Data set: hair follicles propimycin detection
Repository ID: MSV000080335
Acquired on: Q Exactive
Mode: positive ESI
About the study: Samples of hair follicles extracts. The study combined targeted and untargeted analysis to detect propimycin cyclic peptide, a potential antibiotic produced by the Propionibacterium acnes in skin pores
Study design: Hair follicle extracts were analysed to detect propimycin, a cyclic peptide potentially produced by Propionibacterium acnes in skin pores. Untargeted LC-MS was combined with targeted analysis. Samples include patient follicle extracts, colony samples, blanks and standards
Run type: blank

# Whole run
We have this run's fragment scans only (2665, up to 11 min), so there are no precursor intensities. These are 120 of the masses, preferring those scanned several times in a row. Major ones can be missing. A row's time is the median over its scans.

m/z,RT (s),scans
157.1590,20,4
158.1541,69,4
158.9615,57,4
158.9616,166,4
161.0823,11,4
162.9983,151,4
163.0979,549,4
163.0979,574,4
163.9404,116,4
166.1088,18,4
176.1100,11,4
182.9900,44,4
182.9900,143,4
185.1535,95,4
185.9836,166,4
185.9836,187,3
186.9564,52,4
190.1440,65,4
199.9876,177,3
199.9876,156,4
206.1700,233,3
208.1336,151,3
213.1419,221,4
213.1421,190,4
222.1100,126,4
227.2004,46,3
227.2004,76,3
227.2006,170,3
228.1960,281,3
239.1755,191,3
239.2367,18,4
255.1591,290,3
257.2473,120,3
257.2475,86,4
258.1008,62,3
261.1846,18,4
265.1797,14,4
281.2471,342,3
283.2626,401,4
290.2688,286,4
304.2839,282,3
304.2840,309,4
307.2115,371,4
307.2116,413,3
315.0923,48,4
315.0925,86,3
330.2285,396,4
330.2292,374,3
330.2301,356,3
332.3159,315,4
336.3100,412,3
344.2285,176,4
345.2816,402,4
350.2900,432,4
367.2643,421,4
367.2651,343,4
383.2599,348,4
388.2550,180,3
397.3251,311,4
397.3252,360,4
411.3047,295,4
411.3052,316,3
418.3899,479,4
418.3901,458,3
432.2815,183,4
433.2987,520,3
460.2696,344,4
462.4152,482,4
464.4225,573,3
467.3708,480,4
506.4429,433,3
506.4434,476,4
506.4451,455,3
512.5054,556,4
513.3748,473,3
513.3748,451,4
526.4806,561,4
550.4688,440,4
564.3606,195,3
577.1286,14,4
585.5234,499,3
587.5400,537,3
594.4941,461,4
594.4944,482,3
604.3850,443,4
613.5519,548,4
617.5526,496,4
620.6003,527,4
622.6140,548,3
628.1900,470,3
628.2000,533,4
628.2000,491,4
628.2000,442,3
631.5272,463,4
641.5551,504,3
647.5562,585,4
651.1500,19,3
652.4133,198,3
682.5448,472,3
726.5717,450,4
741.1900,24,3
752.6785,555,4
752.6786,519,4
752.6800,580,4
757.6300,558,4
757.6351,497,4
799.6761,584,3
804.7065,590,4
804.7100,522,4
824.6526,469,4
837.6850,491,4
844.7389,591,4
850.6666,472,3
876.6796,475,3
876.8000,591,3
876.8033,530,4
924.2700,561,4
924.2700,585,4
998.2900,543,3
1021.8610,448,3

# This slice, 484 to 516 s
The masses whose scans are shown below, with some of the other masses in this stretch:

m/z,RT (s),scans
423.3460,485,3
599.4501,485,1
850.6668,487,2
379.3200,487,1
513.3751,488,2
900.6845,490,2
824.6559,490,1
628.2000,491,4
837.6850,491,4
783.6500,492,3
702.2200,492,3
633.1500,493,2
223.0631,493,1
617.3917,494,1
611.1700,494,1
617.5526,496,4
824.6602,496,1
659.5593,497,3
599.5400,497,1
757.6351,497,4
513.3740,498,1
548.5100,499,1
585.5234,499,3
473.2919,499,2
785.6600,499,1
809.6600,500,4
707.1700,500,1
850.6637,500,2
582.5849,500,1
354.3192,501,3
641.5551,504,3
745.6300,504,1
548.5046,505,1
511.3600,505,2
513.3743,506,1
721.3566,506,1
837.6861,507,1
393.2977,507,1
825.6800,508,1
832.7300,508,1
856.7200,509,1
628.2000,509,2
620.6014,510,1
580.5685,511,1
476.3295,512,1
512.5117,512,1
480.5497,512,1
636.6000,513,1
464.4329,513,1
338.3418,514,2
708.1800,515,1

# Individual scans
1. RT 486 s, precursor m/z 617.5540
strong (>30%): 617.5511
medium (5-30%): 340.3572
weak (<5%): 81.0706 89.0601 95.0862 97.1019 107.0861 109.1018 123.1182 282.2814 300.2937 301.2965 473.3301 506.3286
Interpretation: Fragments with one fitting formula: 123.1182 C9H15+, 109.1018 C8H13+, 107.0861 C8H11+, 97.1019 C7H13+, 95.0862 C7H11+, 89.0601 C4H9O2+, 81.0706 C6H9+.

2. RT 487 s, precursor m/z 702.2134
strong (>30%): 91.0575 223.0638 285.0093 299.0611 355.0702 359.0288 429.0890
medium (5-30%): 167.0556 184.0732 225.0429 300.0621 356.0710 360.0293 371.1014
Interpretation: Likely siloxane background ion.

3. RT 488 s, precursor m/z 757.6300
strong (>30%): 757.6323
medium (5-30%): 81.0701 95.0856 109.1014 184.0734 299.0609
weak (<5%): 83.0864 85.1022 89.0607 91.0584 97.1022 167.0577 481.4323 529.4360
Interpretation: Fragments with one fitting formula: 97.1022 C7H13+, 89.0607 C4H9O2+, 85.1022 C6H13+, 83.0864 C6H11+. Often a marker: 89.0607 (polyethylene glycol unit); isomers are possible.

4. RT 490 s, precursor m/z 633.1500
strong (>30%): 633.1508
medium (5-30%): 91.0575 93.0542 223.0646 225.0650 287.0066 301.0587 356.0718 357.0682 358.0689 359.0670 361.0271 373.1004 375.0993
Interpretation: Fragments with one fitting formula: 93.0542 C3H9O3+.

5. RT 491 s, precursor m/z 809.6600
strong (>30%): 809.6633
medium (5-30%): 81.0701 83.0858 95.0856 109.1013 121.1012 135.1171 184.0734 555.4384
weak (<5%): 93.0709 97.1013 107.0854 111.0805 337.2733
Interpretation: Fragments with one fitting formula: 97.1013 C7H13+, 93.0709 C7H9+, 83.0858 C6H11+.

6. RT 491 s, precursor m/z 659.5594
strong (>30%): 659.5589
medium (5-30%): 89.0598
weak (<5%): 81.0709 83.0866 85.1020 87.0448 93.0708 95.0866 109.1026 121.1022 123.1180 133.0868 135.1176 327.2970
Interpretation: Ion formula probably C40H76NaO5+.
Peak assignments:
659.5589 C40H76NaO5+ precursor
135.1176 C10H15+
123.1180 C9H15+
121.1022 C9H13+
109.1026 C8H13+
95.0866 C7H11+
93.0708 C7H9+
87.0448 C4H7O2+
85.1020 C6H13+
83.0866 C6H11+
81.0709 C6H9+

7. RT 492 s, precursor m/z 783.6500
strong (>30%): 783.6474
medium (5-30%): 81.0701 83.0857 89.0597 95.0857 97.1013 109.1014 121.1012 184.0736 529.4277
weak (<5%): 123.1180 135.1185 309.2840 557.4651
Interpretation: Fragments with one fitting formula: 135.1185 C10H15+, 123.1180 C9H15+, 97.1013 C7H13+, 89.0597 C4H9O2+, 83.0857 C6H11+. Often a marker: 89.0597 (polyethylene glycol unit); isomers are possible.

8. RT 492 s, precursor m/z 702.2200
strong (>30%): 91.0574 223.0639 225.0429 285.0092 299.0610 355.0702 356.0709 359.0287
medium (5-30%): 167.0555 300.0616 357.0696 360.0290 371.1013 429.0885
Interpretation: Likely siloxane background ion.

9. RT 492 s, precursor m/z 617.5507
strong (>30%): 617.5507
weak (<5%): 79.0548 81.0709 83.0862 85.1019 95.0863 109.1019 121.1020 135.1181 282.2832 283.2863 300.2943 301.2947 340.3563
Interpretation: Ion formula probably C40H73O4+.

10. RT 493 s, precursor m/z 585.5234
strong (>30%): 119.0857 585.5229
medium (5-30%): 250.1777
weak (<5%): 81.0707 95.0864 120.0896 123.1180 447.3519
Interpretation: Fragments with one fitting formula: 95.0864 C7H11+, 81.0707 C6H9+. Tentative formulas, best first: C34H69N2O5+, score 0.14.

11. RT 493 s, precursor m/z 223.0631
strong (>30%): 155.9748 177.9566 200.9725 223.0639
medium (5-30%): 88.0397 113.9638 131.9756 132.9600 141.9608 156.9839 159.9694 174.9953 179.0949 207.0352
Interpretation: Likely inorganic or metal-containing ion.

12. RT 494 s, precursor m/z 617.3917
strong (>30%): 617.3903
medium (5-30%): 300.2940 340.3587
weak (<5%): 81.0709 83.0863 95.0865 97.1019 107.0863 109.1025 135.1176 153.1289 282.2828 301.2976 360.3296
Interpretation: Fragments with one fitting formula: 153.1289 C10H17O+, 135.1176 C10H15+, 109.1025 C8H13+, 107.0863 C8H11+, 97.1019 C7H13+, 95.0865 C7H11+, 83.0863 C6H11+, 81.0709 C6H9+.

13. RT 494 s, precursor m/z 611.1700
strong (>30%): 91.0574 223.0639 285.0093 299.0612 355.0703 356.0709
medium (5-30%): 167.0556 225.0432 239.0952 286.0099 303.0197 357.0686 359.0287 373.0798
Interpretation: Likely siloxane background ion.

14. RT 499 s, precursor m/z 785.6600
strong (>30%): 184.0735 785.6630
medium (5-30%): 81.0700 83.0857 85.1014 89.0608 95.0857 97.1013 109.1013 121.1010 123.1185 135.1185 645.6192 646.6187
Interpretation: Fragments with one fitting formula: 135.1185 C10H15+, 123.1185 C9H15+, 97.1013 C7H13+, 89.0608 C4H9O2+, 85.1014 C6H13+, 83.0857 C6H11+. Often a marker: 89.0608 (polyethylene glycol unit); isomers are possible.

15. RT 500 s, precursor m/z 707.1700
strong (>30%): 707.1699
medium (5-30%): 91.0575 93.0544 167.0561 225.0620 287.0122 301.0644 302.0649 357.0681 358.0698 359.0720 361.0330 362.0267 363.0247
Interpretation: Fragments with one fitting formula: 93.0544 C3H9O3+.

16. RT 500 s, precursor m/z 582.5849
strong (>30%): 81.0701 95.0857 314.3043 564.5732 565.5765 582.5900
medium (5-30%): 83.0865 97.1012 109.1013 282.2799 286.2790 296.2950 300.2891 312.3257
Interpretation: Ion formula probably C37H76NO3+.
Peak assignments:
564.5732 C37H74NO2+ loss of H2O
314.3043 C19H40NO2+
312.3257 C20H42NO+
300.2891 C18H38NO2+
296.2950 C19H38NO+
282.2799 C18H36NO+
109.1013 C8H13+
97.1012 C7H13+
95.0857 C7H11+
83.0865 C6H11+
81.0701 C6H9+

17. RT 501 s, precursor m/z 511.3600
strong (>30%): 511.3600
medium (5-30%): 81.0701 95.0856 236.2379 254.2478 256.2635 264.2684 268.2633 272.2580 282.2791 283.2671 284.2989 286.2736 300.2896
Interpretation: Unassigned.

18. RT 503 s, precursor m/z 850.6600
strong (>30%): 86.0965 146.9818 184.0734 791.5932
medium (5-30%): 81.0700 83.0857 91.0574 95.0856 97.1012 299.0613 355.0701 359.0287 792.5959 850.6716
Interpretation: Tentatively the lipid PC O-42:5 (C50H92NO7P, [M+H]+).
Peak assignments:
850.6716 C50H93NO7P+ precursor
792.5959 C46H83NO7P+ loss of C4H10
791.5932 C47H84O7P+ loss of C3H9N
184.0734 C5H15NO4P+
97.1012 C7H13+
95.0856 C7H11+
86.0965 C5H12N+
83.0857 C6H11+
81.0700 C6H9+

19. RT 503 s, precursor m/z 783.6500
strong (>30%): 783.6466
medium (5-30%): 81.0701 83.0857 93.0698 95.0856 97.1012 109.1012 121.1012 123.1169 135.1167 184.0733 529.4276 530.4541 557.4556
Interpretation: Fragments with one fitting formula: 97.1012 C7H13+, 83.0857 C6H11+.

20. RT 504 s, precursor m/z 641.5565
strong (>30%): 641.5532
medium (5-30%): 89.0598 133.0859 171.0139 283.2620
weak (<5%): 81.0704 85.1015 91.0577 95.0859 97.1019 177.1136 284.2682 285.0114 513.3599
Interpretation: Fragments with one fitting formula: 97.1019 C7H13+, 95.0859 C7H11+, 89.0598 C4H9O2+, 85.1015 C6H13+, 81.0704 C6H9+. Often a marker: 89.0598 (polyethylene glycol unit); isomers are possible.

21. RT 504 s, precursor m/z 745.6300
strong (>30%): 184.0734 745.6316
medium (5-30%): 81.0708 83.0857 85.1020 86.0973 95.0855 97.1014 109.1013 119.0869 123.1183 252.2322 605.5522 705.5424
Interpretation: Fragments with one fitting formula: 123.1183 C9H15+, 97.1014 C7H13+, 86.0973 C5H12N+, 85.1020 C6H13+, 83.0857 C6H11+, 81.0708 C6H9+.

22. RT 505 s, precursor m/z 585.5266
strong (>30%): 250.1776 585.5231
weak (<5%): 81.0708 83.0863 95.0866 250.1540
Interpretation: Fragments with one fitting formula: 95.0866 C7H11+, 83.0863 C6H11+, 81.0708 C6H9+. Tentative formulas, best first: C34H69N2O5+, score 0.08.

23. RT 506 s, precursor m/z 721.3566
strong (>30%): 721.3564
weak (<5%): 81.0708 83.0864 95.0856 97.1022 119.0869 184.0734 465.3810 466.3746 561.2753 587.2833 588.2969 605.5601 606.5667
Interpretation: Fragments with one fitting formula: 97.1022 C7H13+, 83.0864 C6H11+, 81.0708 C6H9+.

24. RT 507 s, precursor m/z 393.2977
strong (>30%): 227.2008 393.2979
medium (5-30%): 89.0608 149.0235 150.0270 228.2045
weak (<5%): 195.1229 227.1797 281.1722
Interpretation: Ion formula probably C22H42NaO4+.
Peak assignments:
393.2979 C22H42NaO4+ precursor
281.1722 C14H26NaO4+ loss of C8H16
227.2008 C14H27O2+ loss of C8H15NaO2
Structure candidates for C22H42O4 [M+Na]+, most likely first:
Di(2-ethylhexyl) adipate, CCCCC(CC)COC(=O)CCCCC(=O)OCC(CC)CCCC, p=6%
Dioctyl adipate, CCCCCCCCOC(=O)CCCCC(=O)OCCCCCCCC, p=4%
not listed, p=90%

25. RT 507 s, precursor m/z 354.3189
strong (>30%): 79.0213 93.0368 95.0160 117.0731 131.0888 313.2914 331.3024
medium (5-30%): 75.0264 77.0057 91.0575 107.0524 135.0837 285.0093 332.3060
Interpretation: Not annotated.

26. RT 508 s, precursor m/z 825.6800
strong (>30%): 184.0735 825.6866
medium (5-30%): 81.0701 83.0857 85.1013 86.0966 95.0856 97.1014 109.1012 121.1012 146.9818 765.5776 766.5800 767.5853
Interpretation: Fragments with one fitting formula: 97.1014 C7H13+, 86.0966 C5H12N+, 85.1013 C6H13+, 83.0857 C6H11+.

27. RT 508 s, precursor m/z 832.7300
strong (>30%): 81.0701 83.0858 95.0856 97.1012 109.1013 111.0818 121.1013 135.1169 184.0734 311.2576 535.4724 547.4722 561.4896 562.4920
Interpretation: Fragments with one fitting formula: 111.0818 C7H11O+, 97.1012 C7H13+, 83.0858 C6H11+.

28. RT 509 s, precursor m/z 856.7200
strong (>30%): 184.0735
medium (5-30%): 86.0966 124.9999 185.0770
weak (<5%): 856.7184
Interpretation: Lipid: PC O-42:2 (C50H98NO7P, [M+H]+).
Peak assignments:
856.7184 C50H99NO7P+ precursor
184.0735 C5H15NO4P+
124.9999 C2H6O4P+
86.0966 C5H12N+

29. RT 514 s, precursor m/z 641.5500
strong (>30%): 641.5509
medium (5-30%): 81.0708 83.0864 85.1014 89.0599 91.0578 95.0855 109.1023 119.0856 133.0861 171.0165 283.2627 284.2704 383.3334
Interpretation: Fragments with one fitting formula: 109.1023 C8H13+, 89.0599 C4H9O2+, 85.1014 C6H13+, 83.0864 C6H11+, 81.0708 C6H9+. Often a marker: 89.0599 (polyethylene glycol unit); isomers are possible.

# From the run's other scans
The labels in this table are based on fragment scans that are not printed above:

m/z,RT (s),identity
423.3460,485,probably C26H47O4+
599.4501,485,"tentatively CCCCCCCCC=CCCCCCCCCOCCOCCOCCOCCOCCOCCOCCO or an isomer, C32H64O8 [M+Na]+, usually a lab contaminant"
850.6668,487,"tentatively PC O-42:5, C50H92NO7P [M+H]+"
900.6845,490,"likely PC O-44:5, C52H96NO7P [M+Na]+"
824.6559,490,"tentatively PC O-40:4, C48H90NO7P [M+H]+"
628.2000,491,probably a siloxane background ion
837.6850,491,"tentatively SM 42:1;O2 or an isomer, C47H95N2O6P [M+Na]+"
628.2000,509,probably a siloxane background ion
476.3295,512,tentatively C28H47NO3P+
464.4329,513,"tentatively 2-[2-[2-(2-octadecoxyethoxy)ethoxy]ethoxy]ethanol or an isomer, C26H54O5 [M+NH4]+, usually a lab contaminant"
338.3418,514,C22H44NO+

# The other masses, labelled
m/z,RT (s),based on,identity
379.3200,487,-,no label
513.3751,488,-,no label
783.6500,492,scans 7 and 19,no label
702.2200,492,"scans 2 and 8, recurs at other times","probably a siloxane background ion (perhaps background, or a peak's tail)"
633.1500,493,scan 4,no label
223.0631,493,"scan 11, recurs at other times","probably an inorganic or metal-containing ion (perhaps background, or a peak's tail)"
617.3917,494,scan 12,no label
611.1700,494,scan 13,probably a siloxane background ion
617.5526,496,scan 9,tentatively C40H73O4+
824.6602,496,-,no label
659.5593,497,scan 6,tentatively C40H76NaO5+
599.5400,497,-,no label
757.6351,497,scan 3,no label
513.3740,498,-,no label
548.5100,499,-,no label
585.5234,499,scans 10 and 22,no label
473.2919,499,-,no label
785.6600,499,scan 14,no label
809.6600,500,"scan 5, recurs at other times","no label (perhaps background, or a peak's tail)"
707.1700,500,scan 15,no label
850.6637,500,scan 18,"tentatively PC O-42:5, C50H92NO7P [M+H]+"
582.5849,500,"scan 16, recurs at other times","tentatively C37H76NO3+ (perhaps background, or a peak's tail)"
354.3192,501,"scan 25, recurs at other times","no label (perhaps background, or a peak's tail)"
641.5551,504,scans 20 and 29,no label
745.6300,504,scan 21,no label
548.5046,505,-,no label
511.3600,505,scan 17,no label
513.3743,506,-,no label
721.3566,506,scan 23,no label
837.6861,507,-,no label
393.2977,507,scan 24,tentatively C22H42NaO4+
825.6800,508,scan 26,no label
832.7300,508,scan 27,no label
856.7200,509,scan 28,"PC O-42:2, C50H98NO7P [M+H]+"
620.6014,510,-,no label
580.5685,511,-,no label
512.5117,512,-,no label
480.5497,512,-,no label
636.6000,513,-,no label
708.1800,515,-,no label